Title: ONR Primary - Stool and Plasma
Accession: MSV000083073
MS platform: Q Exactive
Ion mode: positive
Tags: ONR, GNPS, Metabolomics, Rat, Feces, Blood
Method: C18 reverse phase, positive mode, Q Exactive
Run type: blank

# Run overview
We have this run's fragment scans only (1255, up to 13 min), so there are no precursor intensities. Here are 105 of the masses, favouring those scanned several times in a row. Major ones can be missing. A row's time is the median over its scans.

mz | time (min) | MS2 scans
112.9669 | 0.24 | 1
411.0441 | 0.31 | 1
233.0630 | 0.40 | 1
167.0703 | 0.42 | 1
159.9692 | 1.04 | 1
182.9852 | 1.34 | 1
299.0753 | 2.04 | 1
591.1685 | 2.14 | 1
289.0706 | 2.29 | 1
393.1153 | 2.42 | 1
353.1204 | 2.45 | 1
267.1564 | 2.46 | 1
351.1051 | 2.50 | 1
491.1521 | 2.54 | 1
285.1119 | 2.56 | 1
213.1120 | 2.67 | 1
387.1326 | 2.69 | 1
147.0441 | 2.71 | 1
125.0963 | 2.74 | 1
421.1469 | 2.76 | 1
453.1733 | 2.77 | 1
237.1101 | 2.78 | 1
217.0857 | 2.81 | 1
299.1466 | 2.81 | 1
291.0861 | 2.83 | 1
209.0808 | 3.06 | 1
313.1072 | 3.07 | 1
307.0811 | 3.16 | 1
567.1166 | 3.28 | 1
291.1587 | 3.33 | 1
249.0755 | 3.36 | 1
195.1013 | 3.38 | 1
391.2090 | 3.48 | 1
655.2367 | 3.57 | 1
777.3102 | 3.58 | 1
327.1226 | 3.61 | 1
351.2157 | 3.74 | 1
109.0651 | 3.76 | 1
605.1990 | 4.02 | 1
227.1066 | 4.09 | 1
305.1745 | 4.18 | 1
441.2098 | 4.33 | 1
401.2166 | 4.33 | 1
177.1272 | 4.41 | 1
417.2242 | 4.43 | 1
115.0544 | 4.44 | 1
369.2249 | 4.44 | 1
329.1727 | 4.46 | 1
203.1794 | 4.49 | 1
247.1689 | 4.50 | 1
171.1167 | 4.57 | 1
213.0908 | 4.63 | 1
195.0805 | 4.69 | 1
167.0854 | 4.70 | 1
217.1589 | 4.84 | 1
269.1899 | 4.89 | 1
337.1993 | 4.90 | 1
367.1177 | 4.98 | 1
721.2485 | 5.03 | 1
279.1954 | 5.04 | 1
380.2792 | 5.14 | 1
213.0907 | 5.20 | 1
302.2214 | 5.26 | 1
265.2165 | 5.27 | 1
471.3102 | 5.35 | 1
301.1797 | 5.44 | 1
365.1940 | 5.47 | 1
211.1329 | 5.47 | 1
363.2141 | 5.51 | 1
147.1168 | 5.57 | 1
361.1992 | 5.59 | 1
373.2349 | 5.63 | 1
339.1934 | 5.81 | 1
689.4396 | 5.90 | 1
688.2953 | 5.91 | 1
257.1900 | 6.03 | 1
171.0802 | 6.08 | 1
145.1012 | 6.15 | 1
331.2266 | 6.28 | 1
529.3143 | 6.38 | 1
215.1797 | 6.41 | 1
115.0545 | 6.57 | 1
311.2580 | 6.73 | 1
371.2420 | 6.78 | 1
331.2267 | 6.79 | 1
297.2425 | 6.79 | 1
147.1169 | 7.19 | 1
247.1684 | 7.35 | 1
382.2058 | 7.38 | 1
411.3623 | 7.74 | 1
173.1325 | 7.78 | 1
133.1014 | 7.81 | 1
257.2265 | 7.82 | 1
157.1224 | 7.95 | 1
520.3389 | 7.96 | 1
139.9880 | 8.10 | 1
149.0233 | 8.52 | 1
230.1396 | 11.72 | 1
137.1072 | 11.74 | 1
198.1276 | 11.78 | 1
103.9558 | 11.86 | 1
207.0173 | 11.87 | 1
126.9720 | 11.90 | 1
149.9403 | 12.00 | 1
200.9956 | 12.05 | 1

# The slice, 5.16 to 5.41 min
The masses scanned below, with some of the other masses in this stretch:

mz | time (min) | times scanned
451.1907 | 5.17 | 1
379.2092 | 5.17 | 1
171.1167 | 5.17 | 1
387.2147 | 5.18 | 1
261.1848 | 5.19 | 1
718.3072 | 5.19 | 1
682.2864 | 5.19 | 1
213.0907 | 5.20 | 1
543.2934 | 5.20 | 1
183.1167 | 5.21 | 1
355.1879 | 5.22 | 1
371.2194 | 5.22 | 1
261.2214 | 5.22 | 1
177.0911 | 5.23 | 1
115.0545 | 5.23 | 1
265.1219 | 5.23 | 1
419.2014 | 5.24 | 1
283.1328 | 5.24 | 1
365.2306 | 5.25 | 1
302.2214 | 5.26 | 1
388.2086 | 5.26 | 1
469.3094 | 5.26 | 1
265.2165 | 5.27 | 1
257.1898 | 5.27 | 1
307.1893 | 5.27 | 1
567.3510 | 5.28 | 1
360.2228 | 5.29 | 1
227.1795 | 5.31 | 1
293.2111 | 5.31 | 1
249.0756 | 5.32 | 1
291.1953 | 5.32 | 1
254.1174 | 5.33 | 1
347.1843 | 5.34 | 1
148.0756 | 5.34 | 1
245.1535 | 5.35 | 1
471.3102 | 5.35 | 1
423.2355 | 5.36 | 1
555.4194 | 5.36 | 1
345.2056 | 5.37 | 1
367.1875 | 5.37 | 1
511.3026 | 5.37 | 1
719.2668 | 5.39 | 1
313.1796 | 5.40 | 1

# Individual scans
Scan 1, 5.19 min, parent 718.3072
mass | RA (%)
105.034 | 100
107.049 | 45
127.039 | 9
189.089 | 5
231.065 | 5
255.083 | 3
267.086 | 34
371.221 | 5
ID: Low-mass fragments fit 127.039 C6H7O3+, 107.049 C7H7O+.

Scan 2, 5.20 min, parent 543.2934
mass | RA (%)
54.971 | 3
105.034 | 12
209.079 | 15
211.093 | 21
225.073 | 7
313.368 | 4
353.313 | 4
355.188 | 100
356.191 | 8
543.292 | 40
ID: Likely formula C29H44O8 ([M+Na]+, ion C29H44NaO8+). (p = 0.97).
Assigned peaks: 543.292 C29H44NaO8+ precursor; 355.188 C20H28NaO4+ (C9H16O4 lost); 225.073 C9H14NaO5+; 211.093 C9H16NaO4+; 209.079 C9H14NaO4+; 105.034 C7H5O+

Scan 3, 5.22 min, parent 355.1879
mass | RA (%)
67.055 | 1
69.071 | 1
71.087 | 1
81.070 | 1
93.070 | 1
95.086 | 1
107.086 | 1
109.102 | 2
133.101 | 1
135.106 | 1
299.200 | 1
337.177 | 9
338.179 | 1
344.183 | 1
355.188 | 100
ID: Likely formula C20H28O4 ([M+Na]+, ion C20H28NaO4+). (p = 0.99). Class: Prenol lipids.
Assigned peaks: 355.188 C20H28NaO4+ precursor; 337.177 C20H26NaO3+ (H2O lost); 133.101 C10H13+; 109.102 C8H13+; 107.086 C8H11+; 95.086 C7H11+; 93.070 C7H9+; 81.070 C6H9+; 71.087 C5H11+; 69.071 C5H9+; 67.055 C5H7+

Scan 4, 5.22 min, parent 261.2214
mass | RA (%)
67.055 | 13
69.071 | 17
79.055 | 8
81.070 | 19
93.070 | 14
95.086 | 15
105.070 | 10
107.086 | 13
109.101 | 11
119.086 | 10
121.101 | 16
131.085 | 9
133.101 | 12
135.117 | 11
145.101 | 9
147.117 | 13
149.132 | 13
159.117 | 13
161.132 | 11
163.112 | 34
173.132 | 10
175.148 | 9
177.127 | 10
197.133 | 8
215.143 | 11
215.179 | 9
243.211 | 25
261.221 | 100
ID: The ion is C18H29O+. (p = 1.00).
Assigned peaks: 261.221 C18H29O+ precursor; 243.211 C18H27+ (H2O lost); 215.179 C16H23+ (C2H6O lost); 177.127 C12H17O+ (C6H12 lost); 175.148 C13H19+ (C5H10O lost); 173.132 C13H17+ (C5H12O lost); 163.112 C11H15O+ (C7H14 lost); 161.132 C12H17+ (C6H12O lost); 159.117 C12H15+ (C6H14O lost); 149.132 C11H17+ (C7H12O lost); 147.117 C11H15+ (C7H14O lost); 145.101 C11H13+ (C7H16O lost); 135.117 C10H15+ (C8H14O lost); 133.101 C10H13+ (C8H16O lost); 131.085 C10H11+ (C8H18O lost); 121.101 C9H13+ (C9H16O lost); 119.086 C9H11+ (C9H18O lost); 109.101 C8H13+ (C10H16O lost); 107.086 C8H11+ (C10H18O lost); 105.070 C8H9+ (C10H20O lost); 95.086 C7H11+ (C11H18O lost); 93.070 C7H9+ (C11H20O lost); 81.070 C6H9+ (C12H20O lost); 79.055 C6H7+ (C12H22O lost); 69.071 C5H9+ (C13H20O lost); 67.055 C5H7+ (C13H22O lost)

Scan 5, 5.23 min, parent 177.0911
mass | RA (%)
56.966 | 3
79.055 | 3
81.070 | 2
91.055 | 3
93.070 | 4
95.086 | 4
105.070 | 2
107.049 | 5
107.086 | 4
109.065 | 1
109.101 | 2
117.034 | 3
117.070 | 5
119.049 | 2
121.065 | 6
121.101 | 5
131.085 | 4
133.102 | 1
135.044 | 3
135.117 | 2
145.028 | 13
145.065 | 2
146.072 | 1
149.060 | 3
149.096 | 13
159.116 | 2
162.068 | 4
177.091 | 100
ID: The ion is C11H13O2+. (p = 0.99).
Assigned peaks: 177.091 C11H13O2+ precursor; 162.068 C10H10O2+•; 149.096 C10H13O+ (CO lost); 149.060 C9H9O2+ (C2H4 lost); 146.072 C10H10O+•; 145.065 C10H9O+ (CH4O lost); 135.044 C8H7O2+ (C3H6 lost); 133.102 C10H13+ (CO2 lost); 131.085 C10H11+ (CH2O2 lost); 121.101 C9H13+ (C2O2 lost); 121.065 C8H9O+ (C3H4O lost); 119.049 C8H7O+ (C3H6O lost); 117.070 C9H9+ (C2H4O2 lost); 117.034 C8H5O+ (C3H8O lost); 109.065 C7H9O+ (C4H4O lost); 107.086 C8H11+ (C3H2O2 lost); 107.049 C7H7O+ (C4H6O lost); 105.070 C8H9+ (C3H4O2 lost); 95.086 C7H11+ (C4H2O2 lost); 93.070 C7H9+ (C4H4O2 lost); 91.055 C7H7+ (C4H6O2 lost); 81.070 C6H9+ (C5H4O2 lost); 79.055 C6H7+ (C5H6O2 lost)

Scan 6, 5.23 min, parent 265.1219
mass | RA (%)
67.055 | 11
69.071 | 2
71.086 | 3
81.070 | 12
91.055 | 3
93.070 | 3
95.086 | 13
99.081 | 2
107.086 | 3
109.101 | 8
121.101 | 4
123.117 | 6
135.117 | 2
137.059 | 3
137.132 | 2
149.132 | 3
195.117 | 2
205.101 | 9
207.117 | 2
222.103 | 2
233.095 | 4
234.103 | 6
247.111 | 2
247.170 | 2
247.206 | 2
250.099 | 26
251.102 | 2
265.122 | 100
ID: The ion is C18H17O2+. (p = 0.99).
Assigned peaks: 265.122 C18H17O2+ precursor; 250.099 C17H14O2+•; 234.103 C17H14O+•; 207.117 C16H15+ (C2H2O2 lost); 205.101 C16H13+ (C2H4O2 lost); 195.117 C15H15+ (C3H2O2 lost); 137.059 C8H9O2+ (C10H8 lost); 107.086 C8H11+ (C10H6O2 lost); 99.081 C6H11O+ (C12H6O lost); 95.086 C7H11+ (C11H6O2 lost); 93.070 C7H9+ (C11H8O2 lost); 91.055 C7H7+ (C11H10O2 lost); 81.070 C6H9+ (C12H8O2 lost); 69.071 C5H9+ (C13H8O2 lost); 67.055 C5H7+ (C13H10O2 lost)

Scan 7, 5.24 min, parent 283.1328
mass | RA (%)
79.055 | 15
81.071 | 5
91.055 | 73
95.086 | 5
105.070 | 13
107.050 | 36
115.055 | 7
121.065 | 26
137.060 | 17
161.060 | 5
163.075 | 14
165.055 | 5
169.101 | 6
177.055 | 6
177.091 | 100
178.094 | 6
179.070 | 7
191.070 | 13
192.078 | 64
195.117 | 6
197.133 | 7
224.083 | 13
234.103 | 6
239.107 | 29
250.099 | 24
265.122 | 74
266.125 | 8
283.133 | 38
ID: The ion is C18H19O3+. (p = 0.99).
Assigned peaks: 283.133 C18H19O3+ precursor; 265.122 C18H17O2+ (H2O lost); 250.099 C17H14O2+•; 239.107 C16H15O2+ (C2H4O lost); 224.083 C15H12O2+•; 197.133 C15H17+ (C3H2O3 lost); 195.117 C15H15+ (C3H4O3 lost); 192.078 C11H12O3+•; 191.070 C11H11O3+ (C7H8 lost); 179.070 C10H11O3+ (C8H8 lost); 177.091 C11H13O2+ (C7H6O lost); 177.055 C10H9O3+ (C8H10 lost); 169.101 C13H13+ (C5H6O3 lost); 165.055 C9H9O3+ (C9H10 lost); 163.075 C10H11O2+ (C8H8O lost); 161.060 C10H9O2+ (C8H10O lost); 137.060 C8H9O2+ (C10H10O lost); 121.065 C8H9O+ (C10H10O2 lost); 115.055 C9H7+ (C9H12O3 lost); 107.050 C7H7O+ (C11H12O2 lost); 105.070 C8H9+ (C10H10O3 lost); 95.086 C7H11+ (C11H8O3 lost); 91.055 C7H7+ (C11H12O3 lost); 81.071 C6H9+; 79.055 C6H7+

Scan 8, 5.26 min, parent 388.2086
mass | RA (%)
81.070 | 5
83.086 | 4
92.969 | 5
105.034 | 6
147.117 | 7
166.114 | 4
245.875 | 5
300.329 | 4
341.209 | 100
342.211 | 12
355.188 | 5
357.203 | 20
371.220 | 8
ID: Low-mass fragments fit 147.117 C11H15+, 81.070 C6H9+. Candidate ion formulas, none certain: C17H30N3O7+ 0.08.

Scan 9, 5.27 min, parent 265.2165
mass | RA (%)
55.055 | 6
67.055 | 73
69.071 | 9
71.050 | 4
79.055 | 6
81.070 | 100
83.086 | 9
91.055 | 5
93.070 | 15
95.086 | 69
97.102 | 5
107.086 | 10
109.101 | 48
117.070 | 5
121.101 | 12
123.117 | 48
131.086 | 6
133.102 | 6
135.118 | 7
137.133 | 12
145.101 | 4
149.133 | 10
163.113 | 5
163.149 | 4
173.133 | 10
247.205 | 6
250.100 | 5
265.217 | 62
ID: The ion is C17H29O2+. (p = 1.00).
Assigned peaks: 265.217 C17H29O2+ precursor; 163.113 C11H15O+ (C6H14O lost); 149.133 C11H17+ (C6H12O2 lost); 145.101 C11H13+; 137.133 C10H17+ (C7H12O2 lost); 135.118 C10H15+ (C7H14O2 lost); 133.102 C10H13+ (C7H16O2 lost); 131.086 C10H11+; 123.117 C9H15+ (C8H14O2 lost); 121.101 C9H13+ (C8H16O2 lost); 117.070 C9H9+; 109.101 C8H13+ (C9H16O2 lost); 107.086 C8H11+ (C9H18O2 lost); 97.102 C7H13+ (C10H16O2 lost); 95.086 C7H11+ (C10H18O2 lost); 93.070 C7H9+ (C10H20O2 lost); 91.055 C7H7+ (C10H22O2 lost); 83.086 C6H11+ (C11H18O2 lost); 81.070 C6H9+ (C11H20O2 lost); 79.055 C6H7+ (C11H22O2 lost); 71.050 C4H7O+ (C13H22O lost); 69.071 C5H9+ (C12H20O2 lost); 67.055 C5H7+ (C12H22O2 lost); 55.055 C4H7+

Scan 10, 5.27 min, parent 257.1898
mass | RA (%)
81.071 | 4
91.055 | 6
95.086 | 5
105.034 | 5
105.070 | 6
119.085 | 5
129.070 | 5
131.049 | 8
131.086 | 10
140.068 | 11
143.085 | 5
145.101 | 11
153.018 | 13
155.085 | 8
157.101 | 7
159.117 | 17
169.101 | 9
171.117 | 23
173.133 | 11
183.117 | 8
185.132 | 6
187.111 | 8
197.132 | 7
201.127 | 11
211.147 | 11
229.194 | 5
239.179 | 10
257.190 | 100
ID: The ion is C18H25O+. (p = 1.00).
Assigned peaks: 257.190 C18H25O+ precursor; 239.179 C18H23+ (H2O lost); 201.127 C14H17O+ (C4H8 lost); 197.132 C15H17+ (C3H8O lost); 187.111 C13H15O+ (C5H10 lost); 185.132 C14H17+ (C4H8O lost); 183.117 C14H15+ (C4H10O lost); 173.133 C13H17+ (C5H8O lost); 171.117 C13H15+ (C5H10O lost); 169.101 C13H13+ (C5H12O lost); 159.117 C12H15+ (C6H10O lost); 157.101 C12H13+ (C6H12O lost); 155.085 C12H11+ (C6H14O lost); 145.101 C11H13+ (C7H12O lost); 143.085 C11H11+ (C7H14O lost); 131.086 C10H11+ (C8H14O lost); 131.049 C9H7O+ (C9H18 lost); 129.070 C10H9+ (C8H16O lost); 119.085 C9H11+ (C9H14O lost); 105.070 C8H9+ (C10H16O lost); 105.034 C7H5O+ (C11H20 lost); 95.086 C7H11+ (C11H14O lost); 91.055 C7H7+ (C11H18O lost); 81.071 C6H9+ (C12H16O lost)

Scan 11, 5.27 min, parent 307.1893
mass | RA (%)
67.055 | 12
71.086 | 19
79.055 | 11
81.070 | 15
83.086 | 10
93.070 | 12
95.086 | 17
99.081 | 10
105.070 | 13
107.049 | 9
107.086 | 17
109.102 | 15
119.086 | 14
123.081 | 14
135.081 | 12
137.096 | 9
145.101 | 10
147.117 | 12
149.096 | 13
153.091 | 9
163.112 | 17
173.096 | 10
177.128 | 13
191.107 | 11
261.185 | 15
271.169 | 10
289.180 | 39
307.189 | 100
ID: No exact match. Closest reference: FA 18:2;O3 ([M+H-2H2O]+ 293.2111), shifted by +13.9793 (+O -H2). That gives C18H27O4+. The scaffold is a hypothesis.
Assigned peaks: 307.189 C18H27O4+ precursor; 289.180 C18H25O3+ (H2O lost); 271.169 C18H23O2+ (2 H2O lost); 261.185 C17H25O2+ (CH2O2 lost); 173.096 C12H13O+ (C6H14O3 lost); 163.112 C11H15O+ (C7H12O3 lost); 149.096 C10H13O+ (C8H14O3 lost); 147.117 C11H15+ (C7H12O4 lost); 145.101 C11H13+ (C7H14O4 lost); 137.096 C9H13O+ (C9H14O3 lost); 135.081 C9H11O+ (C9H16O3 lost); 123.081 C8H11O+ (C10H16O3 lost); 119.086 C9H11+ (C9H16O4 lost); 109.102 C8H13+ (C10H14O4 lost); 107.086 C8H11+; 107.049 C7H7O+; 105.070 C8H9+; 95.086 C7H11+; 93.070 C7H9+; 83.086 C6H11+; 81.070 C6H9+; 79.055 C6H7+; 67.055 C5H7+

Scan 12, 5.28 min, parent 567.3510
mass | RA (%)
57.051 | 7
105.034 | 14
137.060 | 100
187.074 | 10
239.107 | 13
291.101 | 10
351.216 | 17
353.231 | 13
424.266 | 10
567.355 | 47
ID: Candidate ion formulas, none certain: C29H52NaO9+ 0.24.

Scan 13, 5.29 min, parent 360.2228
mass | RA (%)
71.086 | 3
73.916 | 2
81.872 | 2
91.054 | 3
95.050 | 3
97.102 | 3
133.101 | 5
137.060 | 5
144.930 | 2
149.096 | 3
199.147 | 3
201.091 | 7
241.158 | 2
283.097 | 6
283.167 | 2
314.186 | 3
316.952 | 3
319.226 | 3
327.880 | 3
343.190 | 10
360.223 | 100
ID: Low-mass fragments fit 149.096 C10H13O+, 137.060 C8H9O2+, 133.101 C10H13+, 97.102 C7H13+, 95.050 C6H7O+, 91.054 C7H7+. Possible markers: 91.054 (benzyl or tropylium).

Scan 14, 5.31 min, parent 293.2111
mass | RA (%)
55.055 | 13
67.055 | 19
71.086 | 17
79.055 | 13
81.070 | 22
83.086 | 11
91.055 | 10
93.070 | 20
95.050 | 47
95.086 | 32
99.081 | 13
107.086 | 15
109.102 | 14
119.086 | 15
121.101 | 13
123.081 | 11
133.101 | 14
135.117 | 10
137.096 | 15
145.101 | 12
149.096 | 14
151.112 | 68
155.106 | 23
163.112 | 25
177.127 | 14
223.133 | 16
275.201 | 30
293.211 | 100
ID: The ion is C18H29O3+. (p = 1.00).
Assigned peaks: 293.211 C18H29O3+ precursor; 275.201 C18H27O2+ (H2O lost); 223.133 C13H19O3+ (C5H10 lost); 177.127 C12H17O+ (C6H12O2 lost); 163.112 C11H15O+ (C7H14O2 lost); 155.106 C9H15O2+ (C9H14O lost); 151.112 C10H15O+ (C8H14O2 lost); 149.096 C10H13O+ (C8H16O2 lost); 145.101 C11H13+ (C7H16O3 lost); 137.096 C9H13O+ (C9H16O2 lost); 135.117 C10H15+ (C8H14O3 lost); 133.101 C10H13+ (C8H16O3 lost); 123.081 C8H11O+ (C10H18O2 lost); 121.101 C9H13+ (C9H16O3 lost); 119.086 C9H11+ (C9H18O3 lost); 109.102 C8H13+ (C10H16O3 lost); 107.086 C8H11+ (C10H18O3 lost); 99.081 C6H11O+ (C12H18O2 lost); 95.086 C7H11+ (C11H18O3 lost); 95.050 C6H7O+ (C12H22O2 lost); 93.070 C7H9+; 91.055 C7H7+; 83.086 C6H11+; 81.070 C6H9+; 79.055 C6H7+; 71.086 C5H11+; 67.055 C5H7+; 55.055 C4H7+

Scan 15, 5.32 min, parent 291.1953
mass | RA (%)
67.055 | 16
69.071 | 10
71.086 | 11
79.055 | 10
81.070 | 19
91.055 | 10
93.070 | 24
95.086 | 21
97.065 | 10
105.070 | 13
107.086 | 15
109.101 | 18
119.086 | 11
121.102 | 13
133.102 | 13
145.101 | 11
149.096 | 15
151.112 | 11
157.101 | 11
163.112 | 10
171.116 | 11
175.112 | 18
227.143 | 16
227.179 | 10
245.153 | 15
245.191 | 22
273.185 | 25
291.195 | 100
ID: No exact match. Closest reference: FA 18:2;O3 ([M+H-2H2O]+ 293.2111), shifted by -2.0157 (-H2). Ion formula C18H27O3+. The scaffold is a hypothesis.
Assigned peaks: 291.195 C18H27O3+ precursor; 273.185 C18H25O2+ (H2O lost); 245.191 C17H25O+ (CH2O2 lost); 227.179 C17H23+ (CH2O2 + H2O lost); 171.116 C13H15+ (C5H12O3 lost); 163.112 C11H15O+ (C7H12O2 lost); 157.101 C12H13+ (C6H14O3 lost); 151.112 C10H15O+ (C8H12O2 lost); 149.096 C10H13O+ (C8H14O2 lost); 145.101 C11H13+ (C7H14O3 lost); 133.102 C10H13+ (C8H14O3 lost); 121.102 C9H13+ (C9H14O3 lost); 119.086 C9H11+ (C9H16O3 lost); 109.101 C8H13+ (C10H14O3 lost); 107.086 C8H11+ (C10H16O3 lost); 105.070 C8H9+ (C10H18O3 lost); 97.065 C6H9O+ (C12H18O2 lost); 95.086 C7H11+ (C11H16O3 lost); 93.070 C7H9+ (C11H18O3 lost); 91.055 C7H7+; 81.070 C6H9+; 79.055 C6H7+; 69.071 C5H9+; 67.055 C5H7+

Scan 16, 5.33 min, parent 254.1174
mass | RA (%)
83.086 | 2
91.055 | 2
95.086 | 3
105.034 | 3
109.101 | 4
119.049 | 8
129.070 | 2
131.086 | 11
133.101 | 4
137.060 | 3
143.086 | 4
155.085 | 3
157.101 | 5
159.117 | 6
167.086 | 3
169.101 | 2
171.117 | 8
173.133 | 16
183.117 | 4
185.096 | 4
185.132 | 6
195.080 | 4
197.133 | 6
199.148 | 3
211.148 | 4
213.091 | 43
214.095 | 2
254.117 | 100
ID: Tentative composition C16H16NO2+. (p = 0.55).
Assigned peaks: 254.117 C16H16NO2+ precursor; 213.091 C14H13O2+ (C2H3N lost); 195.080 C14H11O+ (C2H5NO lost); 185.096 C13H13O+ (C3H3NO lost); 183.117 C14H15+ (C2HNO2 lost); 171.117 C13H15+ (C3HNO2 lost); 169.101 C13H13+ (C3H3NO2 lost); 167.086 C13H11+ (C3H5NO2 lost); 157.101 C12H13+ (C4H3NO2 lost); 155.085 C12H11+ (C4H5NO2 lost); 143.086 C11H11+ (C5H5NO2 lost); 137.060 C8H9O2+ (C8H7N lost); 133.101 C10H13+ (C6H3NO2 lost); 131.086 C10H11+ (C6H5NO2 lost); 129.070 C10H9+ (C6H7NO2 lost); 119.049 C8H7O+ (C8H9NO lost); 105.034 C7H5O+ (C9H11NO lost); 95.086 C7H11+ (C9H5NO2 lost); 91.055 C7H7+ (C9H9NO2 lost); 83.086 C6H11+ (C10H5NO2 lost)

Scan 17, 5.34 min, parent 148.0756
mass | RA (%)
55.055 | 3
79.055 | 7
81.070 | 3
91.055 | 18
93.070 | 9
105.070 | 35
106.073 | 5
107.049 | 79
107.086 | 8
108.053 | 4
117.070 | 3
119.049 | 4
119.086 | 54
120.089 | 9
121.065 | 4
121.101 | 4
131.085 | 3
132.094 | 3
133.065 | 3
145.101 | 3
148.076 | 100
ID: The ion is C9H10NO+. (p = 0.99).
Assigned peaks: 148.076 C9H10NO+ precursor; 121.065 C8H9O+ (HCN lost); 119.049 C8H7O+ (CH3N lost); 107.049 C7H7O+ (C2H3N lost); 105.070 C8H9+ (HNCO lost); 93.070 C7H9+ (C2HNO lost); 91.055 C7H7+ (C2H3NO lost); 81.070 C6H9+ (C3HNO lost); 79.055 C6H7+ (C3H3NO lost)

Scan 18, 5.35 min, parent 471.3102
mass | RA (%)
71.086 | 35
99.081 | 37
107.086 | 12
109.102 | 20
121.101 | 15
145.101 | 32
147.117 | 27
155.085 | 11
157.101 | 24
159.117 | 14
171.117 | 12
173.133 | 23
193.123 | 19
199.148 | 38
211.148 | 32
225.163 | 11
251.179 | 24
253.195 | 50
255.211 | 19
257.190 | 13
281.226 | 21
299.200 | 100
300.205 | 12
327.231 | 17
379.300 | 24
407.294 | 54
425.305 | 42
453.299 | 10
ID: The ion is C29H43O5+. (p = 0.99).
Assigned peaks: 453.299 C29H41O4+ (H2O lost); 425.305 C28H41O3+ (CH2O2 lost); 379.300 C27H39O+ (C2H4O4 lost); 327.231 C22H31O2+ (C7H12O3 lost); 299.200 C20H27O2+ (C9H16O3 lost); 257.190 C18H25O+; 255.211 C19H27+; 253.195 C19H25+; 251.179 C19H23+; 225.163 C17H21+; 211.148 C16H19+; 199.148 C15H19+; 193.123 C12H17O2+; 173.133 C13H17+; 171.117 C13H15+; 159.117 C12H15+; 157.101 C12H13+; 155.085 C12H11+; 147.117 C11H15+; 145.101 C11H13+; 121.101 C9H13+; 109.102 C8H13+; 107.086 C8H11+; 99.081 C6H11O+; 71.086 C5H11+

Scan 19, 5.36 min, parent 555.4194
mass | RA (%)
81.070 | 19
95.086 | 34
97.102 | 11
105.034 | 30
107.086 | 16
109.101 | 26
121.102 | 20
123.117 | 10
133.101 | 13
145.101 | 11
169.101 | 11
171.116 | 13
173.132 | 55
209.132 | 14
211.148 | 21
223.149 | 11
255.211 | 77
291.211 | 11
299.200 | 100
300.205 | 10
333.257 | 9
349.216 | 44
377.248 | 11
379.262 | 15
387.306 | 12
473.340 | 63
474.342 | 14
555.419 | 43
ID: Low-mass fragments fit 173.132 C13H17+, 169.101 C13H13+, 133.101 C10H13+, 123.117 C9H15+, 121.102 C9H13+, 109.101 C8H13+, 107.086 C8H11+, 97.102 C7H13+, 95.086 C7H11+, 81.070 C6H9+.

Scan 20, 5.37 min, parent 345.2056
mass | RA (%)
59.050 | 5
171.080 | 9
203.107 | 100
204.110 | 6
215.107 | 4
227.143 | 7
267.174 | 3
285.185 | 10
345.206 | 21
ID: Likely formula C21H28O4 ([M+H]+, ion C21H29O4+). (p = 0.98). Class: Prenol lipids.
Assigned peaks: 345.206 C21H29O4+ precursor; 285.185 C19H25O2+ (C2H4O2 lost); 227.143 C16H19O+ (C5H10O3 lost); 215.107 C14H15O2+ (C7H14O2 lost); 203.107 C13H15O2+ (C8H14O2 lost); 171.080 C12H11O+ (C9H18O3 lost); 59.050 C3H7O+
Possible structures for C21H28O4 [M+H]+ (probability): Methyl 15-hydroxy-7-oxodehydroabietate, COC(=O)C1(C)CCCC2(C)c3ccc(C(C)(C)O)cc3C(=O)CC12 (0.38); COC(=O)C1(C)CCCC2(C)c3cc(OC)c(C(C)=O)cc3CCC12 (0.27); COC(=O)C1(C)CCCC2(C)c3cc(O)c(C(C)C)cc3C(=O)CC12 (0.05); something else (0.30)

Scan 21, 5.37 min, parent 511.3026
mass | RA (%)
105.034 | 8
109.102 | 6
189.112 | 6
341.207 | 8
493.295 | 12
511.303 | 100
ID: Tentative composition C29H44NaO6+. (p = 0.81).
Assigned peaks: 511.303 C29H44NaO6+ precursor; 189.112 C9H17O4+; 109.102 C8H13+; 105.034 C7H5O+

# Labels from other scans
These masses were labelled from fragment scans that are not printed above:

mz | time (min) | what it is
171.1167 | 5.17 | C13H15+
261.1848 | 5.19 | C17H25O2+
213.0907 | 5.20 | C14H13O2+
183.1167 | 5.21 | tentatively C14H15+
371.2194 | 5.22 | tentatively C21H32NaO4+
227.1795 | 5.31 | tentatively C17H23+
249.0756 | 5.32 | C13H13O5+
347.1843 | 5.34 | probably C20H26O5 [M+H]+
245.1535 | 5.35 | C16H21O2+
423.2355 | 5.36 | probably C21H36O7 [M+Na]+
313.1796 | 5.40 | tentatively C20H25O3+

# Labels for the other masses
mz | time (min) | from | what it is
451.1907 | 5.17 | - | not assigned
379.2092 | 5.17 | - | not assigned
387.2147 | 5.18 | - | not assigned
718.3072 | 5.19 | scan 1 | not assigned
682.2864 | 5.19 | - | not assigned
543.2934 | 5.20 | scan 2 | probably C29H44O8 [M+Na]+
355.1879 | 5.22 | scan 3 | probably C20H28O4 [M+Na]+
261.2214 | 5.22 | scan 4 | C18H29O+
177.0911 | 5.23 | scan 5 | C11H13O2+
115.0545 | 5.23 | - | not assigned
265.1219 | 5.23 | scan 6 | C18H17O2+
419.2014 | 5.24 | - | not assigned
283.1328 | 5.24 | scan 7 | C18H19O3+
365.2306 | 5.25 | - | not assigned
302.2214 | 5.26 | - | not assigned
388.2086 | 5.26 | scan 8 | not assigned
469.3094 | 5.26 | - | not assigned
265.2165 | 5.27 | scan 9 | C17H29O2+
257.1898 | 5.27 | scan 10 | C18H25O+
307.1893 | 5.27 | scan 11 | C18H27O4+
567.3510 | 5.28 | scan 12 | not assigned
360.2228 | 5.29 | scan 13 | not assigned
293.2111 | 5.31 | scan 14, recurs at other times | C18H29O3+ (perhaps background, or a peak's tail)
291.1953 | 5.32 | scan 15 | C18H27O3+
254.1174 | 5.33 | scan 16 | tentatively C16H16NO2+
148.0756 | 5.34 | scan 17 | C9H10NO+
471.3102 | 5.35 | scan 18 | C29H43O5+
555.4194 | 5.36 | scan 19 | not assigned
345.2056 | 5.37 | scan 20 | probably C21H28O4 [M+H]+
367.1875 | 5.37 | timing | probably [M+Na]+ of the molecule that gives 345.2056 (C21H28O4)
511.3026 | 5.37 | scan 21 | tentatively C29H44NaO6+
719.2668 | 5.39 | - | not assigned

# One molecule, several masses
- At 5.37 min, 2 masses probably come from one molecule, C21H28O4: 345.2056 [M+H]+ and 367.1875 [M+Na]+.